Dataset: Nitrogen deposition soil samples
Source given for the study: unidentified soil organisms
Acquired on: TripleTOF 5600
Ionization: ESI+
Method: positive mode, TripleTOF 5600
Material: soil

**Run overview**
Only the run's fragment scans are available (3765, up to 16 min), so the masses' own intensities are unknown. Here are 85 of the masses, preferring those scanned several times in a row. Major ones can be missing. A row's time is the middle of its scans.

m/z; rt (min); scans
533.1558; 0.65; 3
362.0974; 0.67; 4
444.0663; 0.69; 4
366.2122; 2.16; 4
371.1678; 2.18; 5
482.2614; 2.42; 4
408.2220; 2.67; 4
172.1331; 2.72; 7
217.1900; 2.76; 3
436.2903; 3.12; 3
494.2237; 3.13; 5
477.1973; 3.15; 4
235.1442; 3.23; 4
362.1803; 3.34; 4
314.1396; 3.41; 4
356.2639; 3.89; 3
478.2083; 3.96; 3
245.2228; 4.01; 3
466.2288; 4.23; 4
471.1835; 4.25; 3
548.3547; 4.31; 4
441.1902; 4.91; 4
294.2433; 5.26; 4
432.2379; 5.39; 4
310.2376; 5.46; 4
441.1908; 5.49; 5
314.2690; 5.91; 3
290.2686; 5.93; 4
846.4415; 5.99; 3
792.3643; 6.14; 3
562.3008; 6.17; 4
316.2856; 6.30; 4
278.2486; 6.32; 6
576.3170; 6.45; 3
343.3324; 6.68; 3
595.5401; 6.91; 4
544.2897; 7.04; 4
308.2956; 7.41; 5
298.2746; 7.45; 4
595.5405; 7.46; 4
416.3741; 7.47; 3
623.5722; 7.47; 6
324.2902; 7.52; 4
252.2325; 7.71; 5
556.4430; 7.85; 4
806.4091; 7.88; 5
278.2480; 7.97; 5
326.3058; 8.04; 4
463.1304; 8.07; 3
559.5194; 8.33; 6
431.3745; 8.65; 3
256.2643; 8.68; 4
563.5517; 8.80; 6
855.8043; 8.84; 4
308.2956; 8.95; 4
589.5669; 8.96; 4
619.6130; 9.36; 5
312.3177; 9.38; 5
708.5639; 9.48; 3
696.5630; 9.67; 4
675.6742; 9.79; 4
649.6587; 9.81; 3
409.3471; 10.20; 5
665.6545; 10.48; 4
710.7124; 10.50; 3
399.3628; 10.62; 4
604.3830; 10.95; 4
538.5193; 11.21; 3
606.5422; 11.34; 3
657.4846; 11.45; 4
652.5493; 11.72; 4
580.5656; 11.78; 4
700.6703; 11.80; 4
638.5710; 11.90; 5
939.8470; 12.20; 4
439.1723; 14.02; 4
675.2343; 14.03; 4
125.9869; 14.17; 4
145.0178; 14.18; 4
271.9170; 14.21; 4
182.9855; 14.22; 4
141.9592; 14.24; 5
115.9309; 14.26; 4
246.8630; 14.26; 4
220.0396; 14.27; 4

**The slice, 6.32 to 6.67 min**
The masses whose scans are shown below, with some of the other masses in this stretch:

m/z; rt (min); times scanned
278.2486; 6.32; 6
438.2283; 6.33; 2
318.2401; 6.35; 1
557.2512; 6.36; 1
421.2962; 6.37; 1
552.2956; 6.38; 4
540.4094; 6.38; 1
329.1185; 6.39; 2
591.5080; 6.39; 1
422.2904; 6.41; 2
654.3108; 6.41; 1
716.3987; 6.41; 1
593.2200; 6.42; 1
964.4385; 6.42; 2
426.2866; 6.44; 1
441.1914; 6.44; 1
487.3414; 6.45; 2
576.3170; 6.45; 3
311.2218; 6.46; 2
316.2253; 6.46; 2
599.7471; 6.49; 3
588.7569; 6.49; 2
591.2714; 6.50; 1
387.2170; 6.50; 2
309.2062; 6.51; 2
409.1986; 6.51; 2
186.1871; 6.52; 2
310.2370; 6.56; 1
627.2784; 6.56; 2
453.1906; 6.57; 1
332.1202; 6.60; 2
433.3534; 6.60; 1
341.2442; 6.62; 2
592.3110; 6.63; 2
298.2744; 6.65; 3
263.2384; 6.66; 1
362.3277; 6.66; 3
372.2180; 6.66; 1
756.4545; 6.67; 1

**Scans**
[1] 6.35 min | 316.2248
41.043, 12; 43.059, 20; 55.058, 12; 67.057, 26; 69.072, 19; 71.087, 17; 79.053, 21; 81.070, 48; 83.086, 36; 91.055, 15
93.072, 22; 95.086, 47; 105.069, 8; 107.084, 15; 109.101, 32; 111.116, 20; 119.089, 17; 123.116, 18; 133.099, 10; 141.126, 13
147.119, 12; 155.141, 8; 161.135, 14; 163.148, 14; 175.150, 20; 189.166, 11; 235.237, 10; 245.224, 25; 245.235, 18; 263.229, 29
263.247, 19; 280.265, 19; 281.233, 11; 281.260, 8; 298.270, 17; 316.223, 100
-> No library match. Candidate ion formulas, none certain: C20H30NO2+ 0.15. Small ions: 111.116 C8H15+, 95.086 C7H11+, 91.055 C7H7+, 83.086 C6H11+. Often a marker: 91.055 (benzyl or tropylium); isomers are possible.

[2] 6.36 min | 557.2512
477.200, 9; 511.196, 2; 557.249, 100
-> Best ion formula, uncertain: C32H38NaO7+. This ion alone may not settle the call. (p = 0.81)

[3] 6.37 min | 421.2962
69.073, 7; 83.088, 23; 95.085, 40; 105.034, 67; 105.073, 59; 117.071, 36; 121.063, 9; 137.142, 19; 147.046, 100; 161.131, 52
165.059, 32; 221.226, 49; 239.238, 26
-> Best ion formula, uncertain: C25H41O5+. A better scan would help confirm this.

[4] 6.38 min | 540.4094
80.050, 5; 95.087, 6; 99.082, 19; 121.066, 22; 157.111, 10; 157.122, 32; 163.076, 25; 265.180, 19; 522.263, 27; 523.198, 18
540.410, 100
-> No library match. No formula scored well. Small ions: 99.082 C6H11O+, 80.050 C5H6N+.

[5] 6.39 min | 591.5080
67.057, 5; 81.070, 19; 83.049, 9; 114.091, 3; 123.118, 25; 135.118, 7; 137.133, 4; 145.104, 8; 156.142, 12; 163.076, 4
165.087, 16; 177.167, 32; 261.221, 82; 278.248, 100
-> Best ion formula, uncertain: C36H67N2O4+. A better scan would help confirm this. (p = 0.70).
Peak formulas, by exact mass: 81.070: C6H9+; 83.049: C5H7O+; 123.118: C9H15+; 135.118: C10H15+; 163.076: C10H11O2+; 165.087: C5H13N2O4+; 261.221: C18H29O+; 278.248: C18H32NO+

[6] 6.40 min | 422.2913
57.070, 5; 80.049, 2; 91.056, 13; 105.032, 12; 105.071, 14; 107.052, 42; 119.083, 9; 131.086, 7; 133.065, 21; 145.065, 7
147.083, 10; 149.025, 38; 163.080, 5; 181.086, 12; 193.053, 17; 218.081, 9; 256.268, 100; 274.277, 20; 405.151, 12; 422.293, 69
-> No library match. No formula scored well. Small ions: 131.086 C10H11+, 105.071 C8H9+.

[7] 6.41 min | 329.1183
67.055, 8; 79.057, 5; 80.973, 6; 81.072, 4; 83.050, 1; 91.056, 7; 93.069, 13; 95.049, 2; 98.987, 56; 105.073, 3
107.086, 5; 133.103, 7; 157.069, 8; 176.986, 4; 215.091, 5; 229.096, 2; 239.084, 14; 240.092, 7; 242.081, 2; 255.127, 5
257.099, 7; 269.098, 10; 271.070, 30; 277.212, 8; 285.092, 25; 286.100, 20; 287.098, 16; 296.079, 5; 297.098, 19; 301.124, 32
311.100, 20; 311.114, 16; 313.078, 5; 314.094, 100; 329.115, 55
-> C22H17O3+; most likely C22H16O3 as [M+H]+. No structure assigned. A better scan would help confirm this. (p = 0.75).
Peak formulas, by exact mass: 67.055: C5H7+; 91.056: C7H7+; 93.069: C7H9+; 239.084: C19H11+ (C3H6O3 lost); 257.099: C19H13O+ (C3H4O2 lost); 269.098: C20H13O+ (C2H4O2 lost); 285.092: C20H13O2+ (C2H4O lost); 301.124: C21H17O2+ (CO lost); 329.115: C22H17O3+ precursor

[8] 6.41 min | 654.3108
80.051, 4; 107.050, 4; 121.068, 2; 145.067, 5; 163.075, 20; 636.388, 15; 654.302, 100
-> Best ion formula, uncertain: C39H44NO8+. (p = 0.78).
Peak formulas, by exact mass: 80.051: C5H6N+; 107.050: C7H7O+; 163.075: C10H11O2+; 654.302: C39H44NO8+ precursor

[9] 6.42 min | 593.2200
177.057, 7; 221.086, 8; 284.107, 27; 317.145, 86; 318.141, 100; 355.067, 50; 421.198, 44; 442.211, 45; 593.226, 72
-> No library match. Candidate ion formulas, none certain: C24H37N2O15+ 0.18.

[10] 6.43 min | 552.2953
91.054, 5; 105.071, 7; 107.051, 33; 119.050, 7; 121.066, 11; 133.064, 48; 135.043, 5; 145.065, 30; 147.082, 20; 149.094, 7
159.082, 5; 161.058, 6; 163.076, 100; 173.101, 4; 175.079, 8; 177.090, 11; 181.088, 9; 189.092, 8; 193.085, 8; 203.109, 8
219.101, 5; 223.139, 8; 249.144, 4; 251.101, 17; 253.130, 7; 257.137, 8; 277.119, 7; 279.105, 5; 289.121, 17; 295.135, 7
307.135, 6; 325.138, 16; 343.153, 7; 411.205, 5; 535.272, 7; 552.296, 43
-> Best ion formula, uncertain: C32H42NO7+. (p = 0.80).
Peak formulas, by exact mass: 91.054: C7H7+; 105.071: C8H9+; 107.051: C7H7O+; 119.050: C8H7O+; 121.066: C8H9O+; 133.064: C9H9O+; 135.043: C8H7O2+; 145.065: C10H9O+; 147.082: C10H11O+; 159.082: C11H11O+; 163.076: C10H11O2+; 177.090: C11H13O2+; 189.092: C12H13O2+; 193.085: C11H13O3+; 203.109: C13H15O2+; 219.101: C13H15O3+; 253.130: C10H21O7+; 257.137: C13H21O5+; 289.121: C20H17O2+; 295.135: C19H19O3+; 307.135: C20H19O3+; 343.153: C20H23O5+; 535.272: C32H39O7+ (NH3 lost); 552.296: C32H42NO7+ precursor

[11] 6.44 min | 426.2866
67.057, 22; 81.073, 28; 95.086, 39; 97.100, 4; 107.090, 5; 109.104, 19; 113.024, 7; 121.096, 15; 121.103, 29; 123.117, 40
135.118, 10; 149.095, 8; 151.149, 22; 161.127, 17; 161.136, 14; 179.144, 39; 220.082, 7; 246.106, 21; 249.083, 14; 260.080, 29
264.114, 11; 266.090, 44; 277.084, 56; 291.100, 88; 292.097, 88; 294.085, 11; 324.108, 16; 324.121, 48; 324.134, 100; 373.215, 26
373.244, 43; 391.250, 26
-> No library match. No formula scored well. Precursor loses H2O + NH3 to 391.250. Small ions: 151.149 C11H19+, 135.118 C10H15+, 121.096 C4H13N2O2+, 113.024 C5H5O3+, 95.086 C7H11+.

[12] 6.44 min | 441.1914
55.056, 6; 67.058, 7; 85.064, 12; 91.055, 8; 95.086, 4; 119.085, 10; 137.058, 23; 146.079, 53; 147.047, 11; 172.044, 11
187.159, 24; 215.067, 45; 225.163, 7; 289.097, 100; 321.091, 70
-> Ion formula C25H29O7+; adduct and structure open. A better scan would help confirm this. Much of the strong signal is not assigned to this ion.

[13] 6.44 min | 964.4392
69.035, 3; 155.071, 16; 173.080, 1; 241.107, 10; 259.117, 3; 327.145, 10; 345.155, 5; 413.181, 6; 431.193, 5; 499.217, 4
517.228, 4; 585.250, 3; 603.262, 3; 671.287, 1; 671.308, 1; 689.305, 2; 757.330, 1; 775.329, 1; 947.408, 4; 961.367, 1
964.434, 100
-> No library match. No formula scored well. Precursor loses NH3 to 947.408. Small ions: 69.035 C4H5O+.

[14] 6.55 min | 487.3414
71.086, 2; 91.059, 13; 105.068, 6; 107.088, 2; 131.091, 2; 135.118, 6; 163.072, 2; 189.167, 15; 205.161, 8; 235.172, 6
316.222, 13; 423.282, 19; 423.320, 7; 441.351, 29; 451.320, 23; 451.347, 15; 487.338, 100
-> Best ion formula, uncertain: C30H47O5+.

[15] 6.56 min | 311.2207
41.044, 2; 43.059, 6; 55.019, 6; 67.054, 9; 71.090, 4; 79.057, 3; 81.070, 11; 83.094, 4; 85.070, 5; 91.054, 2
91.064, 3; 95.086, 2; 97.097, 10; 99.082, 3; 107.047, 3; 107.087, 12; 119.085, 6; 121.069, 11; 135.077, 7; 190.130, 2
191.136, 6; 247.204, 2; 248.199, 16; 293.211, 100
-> C18H31O4+; most likely C18H30O4 as [M+H]+. No structure assigned. (p = 0.85).
Peak formulas, by exact mass: 55.019: C3H3O+; 67.054: C5H7+; 81.070: C6H9+; 107.087: C8H11+; 119.085: C9H11+ (C9H20O4 lost); 293.211: C18H29O3+ (H2O lost)

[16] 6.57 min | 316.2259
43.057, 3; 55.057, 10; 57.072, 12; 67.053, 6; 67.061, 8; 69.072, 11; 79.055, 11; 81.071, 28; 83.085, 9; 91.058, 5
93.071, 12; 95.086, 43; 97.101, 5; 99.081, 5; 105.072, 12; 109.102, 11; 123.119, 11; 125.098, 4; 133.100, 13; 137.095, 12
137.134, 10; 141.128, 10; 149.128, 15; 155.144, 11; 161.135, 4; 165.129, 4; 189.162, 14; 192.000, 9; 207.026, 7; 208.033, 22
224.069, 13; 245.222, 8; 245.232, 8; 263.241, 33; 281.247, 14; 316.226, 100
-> Ion formula C18H31NNaO2+; adduct and structure open. This ion alone may not settle the call. (p = 0.98).
Peak formulas, by exact mass: 69.072: C5H9+; 79.055: C6H7+; 81.071: C6H9+; 83.085: C6H11+; 93.071: C7H9+; 95.086: C7H11+; 97.101: C7H13+; 99.081: C6H11O+; 109.102: C8H13+; 125.098: C8H13O+ (C10H18NNaO lost); 137.134: C10H17+ (C8H14NNaO2 lost); 141.128: C9H17O+ (C9H14NNaO lost); 155.144: C10H19O+ (C8H12NNaO lost); 165.129: C11H17O+ (C7H14NNaO lost); 316.226: C18H31NNaO2+ precursor

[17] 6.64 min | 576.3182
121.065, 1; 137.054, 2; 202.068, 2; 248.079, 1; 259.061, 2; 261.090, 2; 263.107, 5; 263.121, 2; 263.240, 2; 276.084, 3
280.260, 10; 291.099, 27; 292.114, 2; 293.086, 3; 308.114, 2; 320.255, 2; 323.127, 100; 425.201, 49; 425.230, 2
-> Best ion formula, uncertain: C31H46NO9+. Much of the strong signal is not assigned to this ion.

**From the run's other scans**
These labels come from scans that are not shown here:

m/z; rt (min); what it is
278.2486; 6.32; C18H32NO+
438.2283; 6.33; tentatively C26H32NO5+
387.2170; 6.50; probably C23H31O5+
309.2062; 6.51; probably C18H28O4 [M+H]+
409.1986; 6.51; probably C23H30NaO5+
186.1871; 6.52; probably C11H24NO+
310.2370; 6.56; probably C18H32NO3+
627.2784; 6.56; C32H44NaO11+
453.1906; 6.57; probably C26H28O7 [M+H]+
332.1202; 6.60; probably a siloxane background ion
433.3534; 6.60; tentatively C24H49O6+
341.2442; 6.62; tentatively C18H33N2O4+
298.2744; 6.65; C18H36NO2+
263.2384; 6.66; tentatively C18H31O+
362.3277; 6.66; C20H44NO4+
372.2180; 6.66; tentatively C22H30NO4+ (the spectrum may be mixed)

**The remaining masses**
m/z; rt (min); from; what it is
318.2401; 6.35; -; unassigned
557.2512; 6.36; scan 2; tentatively C32H38NaO7+
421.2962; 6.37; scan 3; tentatively C25H41O5+
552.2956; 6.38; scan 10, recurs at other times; tentatively C32H42NO7+ (perhaps background, or a peak's tail)
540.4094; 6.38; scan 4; unassigned
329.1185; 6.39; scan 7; probably C22H16O3 [M+H]+
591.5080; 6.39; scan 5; tentatively C36H67N2O4+
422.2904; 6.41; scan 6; unassigned
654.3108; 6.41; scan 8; tentatively C39H44NO8+
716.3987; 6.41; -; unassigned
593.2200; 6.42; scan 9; unassigned
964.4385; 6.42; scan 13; unassigned
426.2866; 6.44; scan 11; unassigned
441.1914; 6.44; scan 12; probably C25H29O7+ (the spectrum may be mixed)
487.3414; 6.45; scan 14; tentatively C30H47O5+
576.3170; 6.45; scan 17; tentatively C31H46NO9+ (the spectrum may be mixed)
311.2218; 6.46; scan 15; probably C18H30O4 [M+H]+
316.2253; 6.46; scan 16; probably C18H31NNaO2+
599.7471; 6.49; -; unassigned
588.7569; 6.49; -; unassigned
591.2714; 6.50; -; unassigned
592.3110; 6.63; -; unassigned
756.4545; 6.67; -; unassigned